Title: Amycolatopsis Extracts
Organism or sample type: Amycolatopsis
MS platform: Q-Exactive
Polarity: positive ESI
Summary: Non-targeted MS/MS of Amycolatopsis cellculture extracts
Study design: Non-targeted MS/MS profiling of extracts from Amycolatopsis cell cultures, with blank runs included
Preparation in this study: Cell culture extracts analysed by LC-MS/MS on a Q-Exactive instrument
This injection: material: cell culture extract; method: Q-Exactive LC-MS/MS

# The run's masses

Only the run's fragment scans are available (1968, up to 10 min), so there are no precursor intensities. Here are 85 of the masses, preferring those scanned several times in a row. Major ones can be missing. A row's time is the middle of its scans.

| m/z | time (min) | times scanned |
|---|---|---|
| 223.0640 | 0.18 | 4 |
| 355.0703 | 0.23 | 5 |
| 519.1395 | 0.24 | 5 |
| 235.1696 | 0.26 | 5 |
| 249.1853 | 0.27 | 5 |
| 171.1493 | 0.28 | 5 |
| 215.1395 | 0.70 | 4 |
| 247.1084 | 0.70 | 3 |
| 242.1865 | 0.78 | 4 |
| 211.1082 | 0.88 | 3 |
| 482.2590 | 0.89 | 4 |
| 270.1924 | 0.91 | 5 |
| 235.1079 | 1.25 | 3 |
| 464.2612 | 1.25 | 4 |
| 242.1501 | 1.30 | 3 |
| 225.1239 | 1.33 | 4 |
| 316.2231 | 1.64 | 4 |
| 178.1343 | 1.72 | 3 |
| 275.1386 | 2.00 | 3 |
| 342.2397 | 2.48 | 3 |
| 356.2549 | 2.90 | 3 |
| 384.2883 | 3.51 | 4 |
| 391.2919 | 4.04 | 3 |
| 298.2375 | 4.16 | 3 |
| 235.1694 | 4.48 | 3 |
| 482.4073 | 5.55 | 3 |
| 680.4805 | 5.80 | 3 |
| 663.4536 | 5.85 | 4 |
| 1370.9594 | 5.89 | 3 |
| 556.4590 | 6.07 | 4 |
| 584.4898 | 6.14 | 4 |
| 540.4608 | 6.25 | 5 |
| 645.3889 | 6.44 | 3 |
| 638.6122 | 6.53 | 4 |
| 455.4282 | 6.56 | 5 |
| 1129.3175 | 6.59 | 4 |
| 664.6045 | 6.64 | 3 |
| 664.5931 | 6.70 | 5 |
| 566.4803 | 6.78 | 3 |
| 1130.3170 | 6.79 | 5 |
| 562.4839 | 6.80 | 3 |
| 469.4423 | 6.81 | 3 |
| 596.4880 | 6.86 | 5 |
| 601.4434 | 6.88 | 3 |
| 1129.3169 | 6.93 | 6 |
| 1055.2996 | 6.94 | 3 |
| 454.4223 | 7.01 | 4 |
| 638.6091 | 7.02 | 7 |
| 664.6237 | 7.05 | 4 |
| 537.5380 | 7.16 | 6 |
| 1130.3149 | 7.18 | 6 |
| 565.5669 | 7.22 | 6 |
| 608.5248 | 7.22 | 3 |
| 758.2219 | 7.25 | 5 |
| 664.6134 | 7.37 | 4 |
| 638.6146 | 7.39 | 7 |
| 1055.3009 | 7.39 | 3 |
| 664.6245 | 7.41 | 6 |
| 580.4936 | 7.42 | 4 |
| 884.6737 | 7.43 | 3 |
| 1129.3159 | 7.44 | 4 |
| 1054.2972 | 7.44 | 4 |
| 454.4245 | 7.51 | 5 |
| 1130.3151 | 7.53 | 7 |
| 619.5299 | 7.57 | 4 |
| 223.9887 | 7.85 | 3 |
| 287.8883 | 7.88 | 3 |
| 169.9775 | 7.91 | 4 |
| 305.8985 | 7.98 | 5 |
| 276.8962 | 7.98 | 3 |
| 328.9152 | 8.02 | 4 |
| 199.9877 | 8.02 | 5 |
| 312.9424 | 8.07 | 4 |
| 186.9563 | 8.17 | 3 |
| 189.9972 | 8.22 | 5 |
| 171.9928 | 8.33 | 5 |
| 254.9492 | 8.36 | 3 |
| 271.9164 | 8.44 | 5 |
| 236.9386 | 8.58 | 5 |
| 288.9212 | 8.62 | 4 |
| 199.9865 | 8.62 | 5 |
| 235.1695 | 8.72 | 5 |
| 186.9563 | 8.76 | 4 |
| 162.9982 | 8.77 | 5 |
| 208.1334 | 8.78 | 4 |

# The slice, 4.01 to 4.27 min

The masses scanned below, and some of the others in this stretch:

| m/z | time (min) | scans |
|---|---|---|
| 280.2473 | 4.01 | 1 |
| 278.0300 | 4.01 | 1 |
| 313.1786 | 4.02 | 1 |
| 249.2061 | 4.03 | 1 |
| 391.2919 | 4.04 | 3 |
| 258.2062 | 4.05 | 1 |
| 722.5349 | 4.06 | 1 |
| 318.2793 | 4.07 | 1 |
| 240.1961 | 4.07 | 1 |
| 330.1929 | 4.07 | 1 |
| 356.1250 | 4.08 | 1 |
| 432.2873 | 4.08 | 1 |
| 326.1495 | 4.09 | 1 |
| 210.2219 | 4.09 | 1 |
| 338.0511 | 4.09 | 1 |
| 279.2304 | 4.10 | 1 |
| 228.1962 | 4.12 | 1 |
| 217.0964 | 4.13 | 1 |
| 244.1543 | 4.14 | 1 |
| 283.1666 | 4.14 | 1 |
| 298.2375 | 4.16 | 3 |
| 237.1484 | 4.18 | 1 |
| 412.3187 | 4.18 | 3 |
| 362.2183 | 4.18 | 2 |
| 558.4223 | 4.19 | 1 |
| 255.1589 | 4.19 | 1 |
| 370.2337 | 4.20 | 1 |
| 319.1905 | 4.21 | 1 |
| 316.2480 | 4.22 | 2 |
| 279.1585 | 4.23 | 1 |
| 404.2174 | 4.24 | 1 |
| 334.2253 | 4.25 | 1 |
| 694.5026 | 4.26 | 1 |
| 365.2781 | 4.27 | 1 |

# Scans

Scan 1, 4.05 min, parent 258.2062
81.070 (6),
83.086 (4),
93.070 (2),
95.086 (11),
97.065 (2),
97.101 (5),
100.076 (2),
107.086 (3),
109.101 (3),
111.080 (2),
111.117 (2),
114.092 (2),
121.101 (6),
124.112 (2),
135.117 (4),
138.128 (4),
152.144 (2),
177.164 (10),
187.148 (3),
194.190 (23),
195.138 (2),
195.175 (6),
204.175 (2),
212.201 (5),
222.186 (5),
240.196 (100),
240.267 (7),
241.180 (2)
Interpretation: Ion C14H28NO3+, likely [M+H]+ of C14H27NO3; structure open. Class: Fatty Acyls.
Possible structures for C14H27NO3 [M+H]+ (probability): 14-amino-14-oxotetradecanoic acid, NC(=O)CCCCCCCCCCCCC(=O)O (in silico) 12%; 14-amino-7-oxotetradecanoic acid, NCCCCCCCC(=O)CCCCCC(=O)O 6%; other 82%
Annotated peaks: 81.070 C6H9+ loss of C8H19NO3; 83.086 C6H11+ loss of C8H17NO3; 95.086 C7H11+ loss of C7H17NO3; 97.101 C7H13+ loss of C7H15NO3; 121.101 C9H13+; 177.164 C13H21+; 194.190 C13H24N+ loss of CH2O2 + H2O; 195.175 C13H23O+ loss of CH5NO2; 212.201 C13H26NO+ loss of CH2O2; 222.186 C14H24NO+ loss of 2 H2O; 240.196 C14H26NO2+ loss of H2O

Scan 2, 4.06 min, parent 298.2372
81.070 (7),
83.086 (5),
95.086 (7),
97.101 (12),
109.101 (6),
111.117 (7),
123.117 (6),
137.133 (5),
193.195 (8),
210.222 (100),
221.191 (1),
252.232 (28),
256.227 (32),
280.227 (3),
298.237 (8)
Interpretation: Ion C17H32NO3+, likely [M+H]+ of C17H31NO3; structure open. Class: Carboxylic acids and derivatives.
Annotated peaks: 81.070 C6H9+; 83.086 C6H11+; 95.086 C7H11+; 97.101 C7H13+; 109.101 C8H13+ loss of C9H19NO3; 111.117 C8H15+ loss of C9H17NO3; 123.117 C9H15+ loss of C8H17NO3; 137.133 C10H17+ loss of C7H15NO3; 193.195 C14H25+ loss of C3H7NO3; 210.222 C14H28N+ loss of C3H4O3; 252.232 C16H30NO+ loss of CH2O2; 256.227 C15H30NO2+ loss of C2H2O; 298.237 precursor

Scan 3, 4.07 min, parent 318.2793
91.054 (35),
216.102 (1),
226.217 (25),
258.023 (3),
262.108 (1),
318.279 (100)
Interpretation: Ion formula C21H36NO+; adduct and structure open.
Annotated peaks: 91.054 C7H7+; 226.217 C14H28NO+ loss of C7H8; 318.279 precursor

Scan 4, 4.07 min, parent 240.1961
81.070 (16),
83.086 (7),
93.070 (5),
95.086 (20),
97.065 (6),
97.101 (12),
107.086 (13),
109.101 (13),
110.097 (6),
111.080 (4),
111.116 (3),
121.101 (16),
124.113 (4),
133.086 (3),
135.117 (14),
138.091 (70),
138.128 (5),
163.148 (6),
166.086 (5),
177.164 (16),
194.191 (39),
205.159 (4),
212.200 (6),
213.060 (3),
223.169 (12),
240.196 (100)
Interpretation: Comes out with scan 1, and together they fit one molecule, C14H27NO3, as [M+H]+ there and [M+H-H2O]+ here. That would make the ion C14H26NO2+.
Annotated peaks: 81.070 C6H9+ loss of C8H17NO2; 83.086 C6H11+ loss of C8H15NO2; 93.070 C7H9+ loss of C7H17NO2; 95.086 C7H11+ loss of C7H15NO2; 97.065 C6H9O+ loss of C8H17NO; 97.101 C7H13+ loss of C7H13NO2; 107.086 C8H11+ loss of C6H15NO2; 109.101 C8H13+ loss of C6H13NO2; 110.097 C7H12N+ loss of C7H14O2; 111.080 C7H11O+ loss of C7H15NO; 111.116 C8H15+ loss of C6H11NO2; 121.101 C9H13+ loss of C5H13NO2; 124.113 C8H14N+ loss of C6H12O2; 135.117 C10H15+ loss of C4H11NO2; 138.091 C8H12NO+ loss of C6H14O; 138.128 C9H16N+ loss of C5H10O2; 163.148 C12H19+ loss of C2H7NO2; 177.164 C13H21+ loss of CH5NO2; 194.191 C13H24N+ loss of CH2O2; 205.159 C14H21O+ loss of H2O + NH3; 212.200 C13H26NO+ loss of CO; 223.169 C14H23O2+ loss of NH3; 240.196 precursor

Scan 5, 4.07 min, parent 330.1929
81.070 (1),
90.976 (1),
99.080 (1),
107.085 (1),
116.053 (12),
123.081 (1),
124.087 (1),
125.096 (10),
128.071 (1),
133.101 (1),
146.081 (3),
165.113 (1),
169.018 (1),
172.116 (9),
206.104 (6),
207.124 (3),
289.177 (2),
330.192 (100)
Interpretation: Small ions: 146.081 C6H12NO3+, 133.101 C10H13+, 128.071 C6H10NO2+, 125.096 C8H13O+, 124.087 C6H10N3+, 123.081 C8H11O+, 107.085 C8H11+, 81.070 C6H9+. No confident formula. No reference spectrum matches.

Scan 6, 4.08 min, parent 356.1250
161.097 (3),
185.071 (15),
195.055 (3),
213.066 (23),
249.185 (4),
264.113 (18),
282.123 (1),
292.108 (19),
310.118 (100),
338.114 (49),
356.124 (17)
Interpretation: Ion C18H18N3O5+, likely [M+H]+ of C18H17N3O5; structure open.
Annotated peaks: 185.071 C11H9N2O+ loss of C7H9NO4; 213.066 C12H9N2O2+ loss of C6H9NO3; 264.113 C16H14N3O+ loss of C2H4O4; 292.108 C17H14N3O2+ loss of CH2O2 + H2O; 310.118 C17H16N3O3+ loss of CH2O2; 338.114 C18H16N3O4+ loss of H2O; 356.124 precursor

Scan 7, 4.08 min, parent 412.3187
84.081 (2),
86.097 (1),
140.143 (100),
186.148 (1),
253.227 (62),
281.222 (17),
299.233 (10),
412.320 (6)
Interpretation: Ion formula C22H42N3O4+; adduct and structure open. Class: Carboxylic acids and derivatives.
Annotated peaks: 140.143 C9H18N+; 253.227 C15H29N2O+ loss of C7H13NO3; 281.222 C16H29N2O2+ loss of C6H13NO2; 299.233 C16H31N2O3+ loss of C6H11NO; 412.320 precursor

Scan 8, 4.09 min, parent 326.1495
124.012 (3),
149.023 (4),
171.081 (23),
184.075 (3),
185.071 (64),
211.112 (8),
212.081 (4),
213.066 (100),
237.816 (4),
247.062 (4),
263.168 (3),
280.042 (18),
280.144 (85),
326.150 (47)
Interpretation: Ion C18H20N3O3+, likely [M+H]+ of C18H19N3O3; structure open.
Possible structures for C18H19N3O3 [M+H]+ (probability): CCC(C)C(NC(=O)c1cc2c(cn1)[nH]c1ccccc12)C(=O)O 5%; CC(C)CC(NC(=O)c1nccc2c1[nH]c1ccccc12)C(=O)O (in silico) 4%; CC(C)CC(NC(=O)c1cc2c(cn1)[nH]c1ccccc12)C(=O)O 3%; other 88%
Annotated peaks: 171.081 C12H11O+ loss of C6H9N3O2; 185.071 C11H9N2O+ loss of C7H11NO2; 211.112 C15H15O+ loss of C3H5N3O2; 213.066 C12H9N2O2+ loss of C6H11NO; 280.144 C17H18N3O+ loss of CH2O2; 326.150 precursor

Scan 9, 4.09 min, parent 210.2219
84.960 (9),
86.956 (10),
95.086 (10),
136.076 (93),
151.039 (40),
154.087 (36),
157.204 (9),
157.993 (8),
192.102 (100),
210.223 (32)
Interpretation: Small ions: 95.086 C7H11+. No confident formula. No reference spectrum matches.

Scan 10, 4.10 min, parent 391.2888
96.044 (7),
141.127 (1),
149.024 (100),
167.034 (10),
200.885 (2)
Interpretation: Small ions: 96.044 C5H6NO+. Tentative formulas, best first: C21H43O4S+ 0.13. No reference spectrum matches.

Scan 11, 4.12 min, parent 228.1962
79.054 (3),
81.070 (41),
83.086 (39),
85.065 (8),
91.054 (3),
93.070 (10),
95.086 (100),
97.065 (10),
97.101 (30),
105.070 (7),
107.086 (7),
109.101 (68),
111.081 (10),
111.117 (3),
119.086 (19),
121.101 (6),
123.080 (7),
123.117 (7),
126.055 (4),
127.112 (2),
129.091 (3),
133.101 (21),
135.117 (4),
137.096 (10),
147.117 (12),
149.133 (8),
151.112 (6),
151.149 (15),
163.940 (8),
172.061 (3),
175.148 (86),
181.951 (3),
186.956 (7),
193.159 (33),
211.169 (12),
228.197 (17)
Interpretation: Ion formula C13H26NO2+; adduct and structure open. Class: Fatty Acyls.
Annotated peaks: 81.070 C6H9+ loss of C7H17NO2; 83.086 C6H11+ loss of C7H15NO2; 85.065 C5H9O+ loss of C8H17NO; 93.070 C7H9+; 95.086 C7H11+ loss of C6H15NO2; 97.065 C6H9O+ loss of C7H17NO; 97.101 C7H13+ loss of C6H13NO2; 105.070 C8H9+; 107.086 C8H11+; 109.101 C8H13+ loss of C5H13NO2; 111.081 C7H11O+ loss of C6H15NO; 119.086 C9H11+; 121.101 C9H13+; 123.080 C8H11O+; 123.117 C9H15+ loss of C4H11NO2; 133.101 C10H13+; 135.117 C10H15+; 147.117 C11H15+; 149.133 C11H17+; 151.112 C10H15O+; 151.149 C11H19+ loss of C2H7NO2; 175.148 C13H19+ loss of 2 H2O + NH3; 193.159 C13H21O+ loss of H2O + NH3; 211.169 C13H23O2+ loss of NH3; 228.197 precursor

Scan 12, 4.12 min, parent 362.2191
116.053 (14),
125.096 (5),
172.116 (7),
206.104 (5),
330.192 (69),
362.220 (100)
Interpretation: Neutral losses: CH4O to 330.192. Tentative formulas, best first: C18H36NO2S2+ 0.84. If right, neutral C18H35NO2S2, [M+H]+. Assuming C18H36NO2S2+: assigned ions: 330.192 C17H32NOS2+, 206.104 C9H20NS2+, 172.116 C9H18NS+, 125.096 C8H13O+, 116.053 C5H10NS+. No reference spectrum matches.

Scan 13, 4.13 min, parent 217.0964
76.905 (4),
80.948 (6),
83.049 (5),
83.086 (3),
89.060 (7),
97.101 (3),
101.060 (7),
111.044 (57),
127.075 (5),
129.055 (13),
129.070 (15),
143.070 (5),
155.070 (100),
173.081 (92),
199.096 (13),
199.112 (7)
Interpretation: Small ions: 155.070 C8H11O3+, 129.070 C10H9+, 111.044 C6H7O2+, 101.060 C5H9O2+, 89.060 C4H9O2+, 83.049 C5H7O+. No confident formula. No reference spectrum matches.

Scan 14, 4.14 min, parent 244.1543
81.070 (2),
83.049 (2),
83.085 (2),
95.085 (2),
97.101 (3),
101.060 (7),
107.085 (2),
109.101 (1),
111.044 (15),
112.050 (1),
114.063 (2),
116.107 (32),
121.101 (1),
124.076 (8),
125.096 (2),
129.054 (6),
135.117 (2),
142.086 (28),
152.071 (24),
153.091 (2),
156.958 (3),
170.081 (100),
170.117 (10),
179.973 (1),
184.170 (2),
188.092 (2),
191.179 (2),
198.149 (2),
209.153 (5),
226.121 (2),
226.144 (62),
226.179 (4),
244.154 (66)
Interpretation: Ion formula C12H22NO4+; adduct and structure open.
Annotated peaks: 101.060 C5H9O2+ loss of C7H13NO2; 111.044 C6H7O2+ loss of C6H15NO2; 116.107 C6H14NO+ loss of C6H8O3; 124.076 C7H10NO+ loss of C5H12O3; 129.054 C6H9O3+ loss of C6H13NO; 142.086 C7H12NO2+ loss of C5H10O2; 170.081 C8H12NO3+ loss of C4H10O; 170.117 C9H16NO2+ loss of C3H6O2; 226.144 C12H20NO3+ loss of H2O; 244.154 precursor

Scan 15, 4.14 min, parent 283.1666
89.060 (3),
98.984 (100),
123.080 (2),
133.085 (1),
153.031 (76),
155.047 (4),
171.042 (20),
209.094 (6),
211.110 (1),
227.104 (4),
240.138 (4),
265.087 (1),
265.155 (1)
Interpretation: Ion C12H28O5P+, likely [M+H]+ of C12H27O5P; structure open. Class: Organic phosphoric acids and derivatives. This scan alone may not settle the call.
Annotated peaks: 98.984 H4O4P+ loss of C12H24O; 153.031 C4H10O4P+ loss of C8H18O; 155.047 C4H12O4P+ loss of C8H16O; 171.042 C4H12O5P+ loss of C8H16; 209.094 C8H18O4P+ loss of C4H10O; 227.104 C8H20O5P+ loss of C4H8

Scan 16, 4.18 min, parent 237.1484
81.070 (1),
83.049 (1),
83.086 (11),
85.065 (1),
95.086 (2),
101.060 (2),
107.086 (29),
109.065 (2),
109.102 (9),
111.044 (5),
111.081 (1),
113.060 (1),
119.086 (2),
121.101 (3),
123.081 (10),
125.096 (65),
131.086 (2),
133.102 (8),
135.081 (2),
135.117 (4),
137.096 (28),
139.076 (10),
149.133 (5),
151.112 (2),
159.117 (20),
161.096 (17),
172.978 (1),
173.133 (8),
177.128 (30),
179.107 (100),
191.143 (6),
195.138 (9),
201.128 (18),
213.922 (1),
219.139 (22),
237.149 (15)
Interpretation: Ion formula C14H21O3+; adduct and structure open.
Annotated peaks: 83.086 C6H11+ loss of C8H10O3; 107.086 C8H11+ loss of C6H10O3; 109.102 C8H13+ loss of C6H8O3; 111.044 C6H7O2+ loss of C8H14O; 123.081 C8H11O+ loss of C6H10O2; 125.096 C8H13O+ loss of C6H8O2; 133.102 C10H13+ loss of C4H8O3; 137.096 C9H13O+ loss of C5H8O2; 139.076 C8H11O2+ loss of C6H10O; 149.133 C11H17+ loss of C3H4O3; 159.117 C12H15+ loss of C2H6O3; 161.096 C11H13O+ loss of C3H8O2; 173.133 C13H17+ loss of CH2O2 + H2O; 177.128 C12H17O+ loss of C2H4O2; 179.107 C11H15O2+ loss of C3H6O; 191.143 C13H19O+ loss of CH2O2; 195.138 C12H19O2+ loss of C2H2O; 201.128 C14H17O+ loss of 2 H2O; 219.139 C14H19O2+ loss of H2O; 237.149 precursor

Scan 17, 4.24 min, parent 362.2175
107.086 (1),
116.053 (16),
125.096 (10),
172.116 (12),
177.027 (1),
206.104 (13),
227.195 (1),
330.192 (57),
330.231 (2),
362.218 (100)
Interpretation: Neutral losses: CH4O to 330.192. Tentative formulas, best first: C18H36NO2S2+ 0.50. If right, neutral C18H35NO2S2, [M+H]+. Assuming C18H36NO2S2+: peaks explained: 330.192 C17H32NOS2+, 206.104 C9H20NS2+, 172.116 C9H18NS+, 125.096 C8H13O+, 116.053 C5H10NS+. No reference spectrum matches.

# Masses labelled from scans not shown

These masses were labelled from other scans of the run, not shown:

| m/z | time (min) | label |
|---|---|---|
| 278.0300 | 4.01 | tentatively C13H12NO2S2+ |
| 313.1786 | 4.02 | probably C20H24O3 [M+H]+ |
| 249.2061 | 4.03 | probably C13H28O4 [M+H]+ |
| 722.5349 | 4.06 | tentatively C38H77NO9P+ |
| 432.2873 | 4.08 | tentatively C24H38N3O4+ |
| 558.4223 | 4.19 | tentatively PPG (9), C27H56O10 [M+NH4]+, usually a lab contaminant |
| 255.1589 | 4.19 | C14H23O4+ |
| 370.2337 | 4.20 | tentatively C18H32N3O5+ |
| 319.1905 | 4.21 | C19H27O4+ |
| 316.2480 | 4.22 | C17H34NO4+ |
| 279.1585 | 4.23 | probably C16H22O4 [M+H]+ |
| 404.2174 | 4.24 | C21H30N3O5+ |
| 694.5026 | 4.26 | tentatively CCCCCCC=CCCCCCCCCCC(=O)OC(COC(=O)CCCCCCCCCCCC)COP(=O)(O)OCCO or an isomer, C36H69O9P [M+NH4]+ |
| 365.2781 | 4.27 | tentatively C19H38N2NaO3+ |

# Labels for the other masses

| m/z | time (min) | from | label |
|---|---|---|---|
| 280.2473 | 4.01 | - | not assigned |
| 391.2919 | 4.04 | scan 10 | not assigned |
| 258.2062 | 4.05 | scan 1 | probably C14H27NO3 [M+H]+ |
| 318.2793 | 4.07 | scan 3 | C21H36NO+ |
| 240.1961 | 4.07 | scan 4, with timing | probably [M+H-H2O]+ of the molecule that gives 258.2062 (C14H27NO3) |
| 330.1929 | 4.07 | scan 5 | not assigned |
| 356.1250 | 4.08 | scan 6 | probably C18H17N3O5 [M+H]+ |
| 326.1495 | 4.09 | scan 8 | probably C18H19N3O3 [M+H]+ |
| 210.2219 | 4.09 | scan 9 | not assigned |
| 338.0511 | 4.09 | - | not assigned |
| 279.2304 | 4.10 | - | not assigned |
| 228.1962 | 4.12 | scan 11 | C13H26NO2+ |
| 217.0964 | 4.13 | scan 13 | not assigned |
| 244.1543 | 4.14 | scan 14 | C12H22NO4+ |
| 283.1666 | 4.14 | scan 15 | probably C12H27O5P [M+H]+ |
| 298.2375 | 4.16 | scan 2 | probably C17H31NO3 [M+H]+ |
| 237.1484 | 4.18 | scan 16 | C14H21O3+ |
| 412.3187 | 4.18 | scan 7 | C22H42N3O4+ |
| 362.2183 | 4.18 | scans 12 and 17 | not assigned |
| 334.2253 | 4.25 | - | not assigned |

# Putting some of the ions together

- At 4.05 min, 2 masses probably come from one molecule, C14H27NO3: 258.2062 [M+H]+ and 240.1961 [M+H-H2O]+.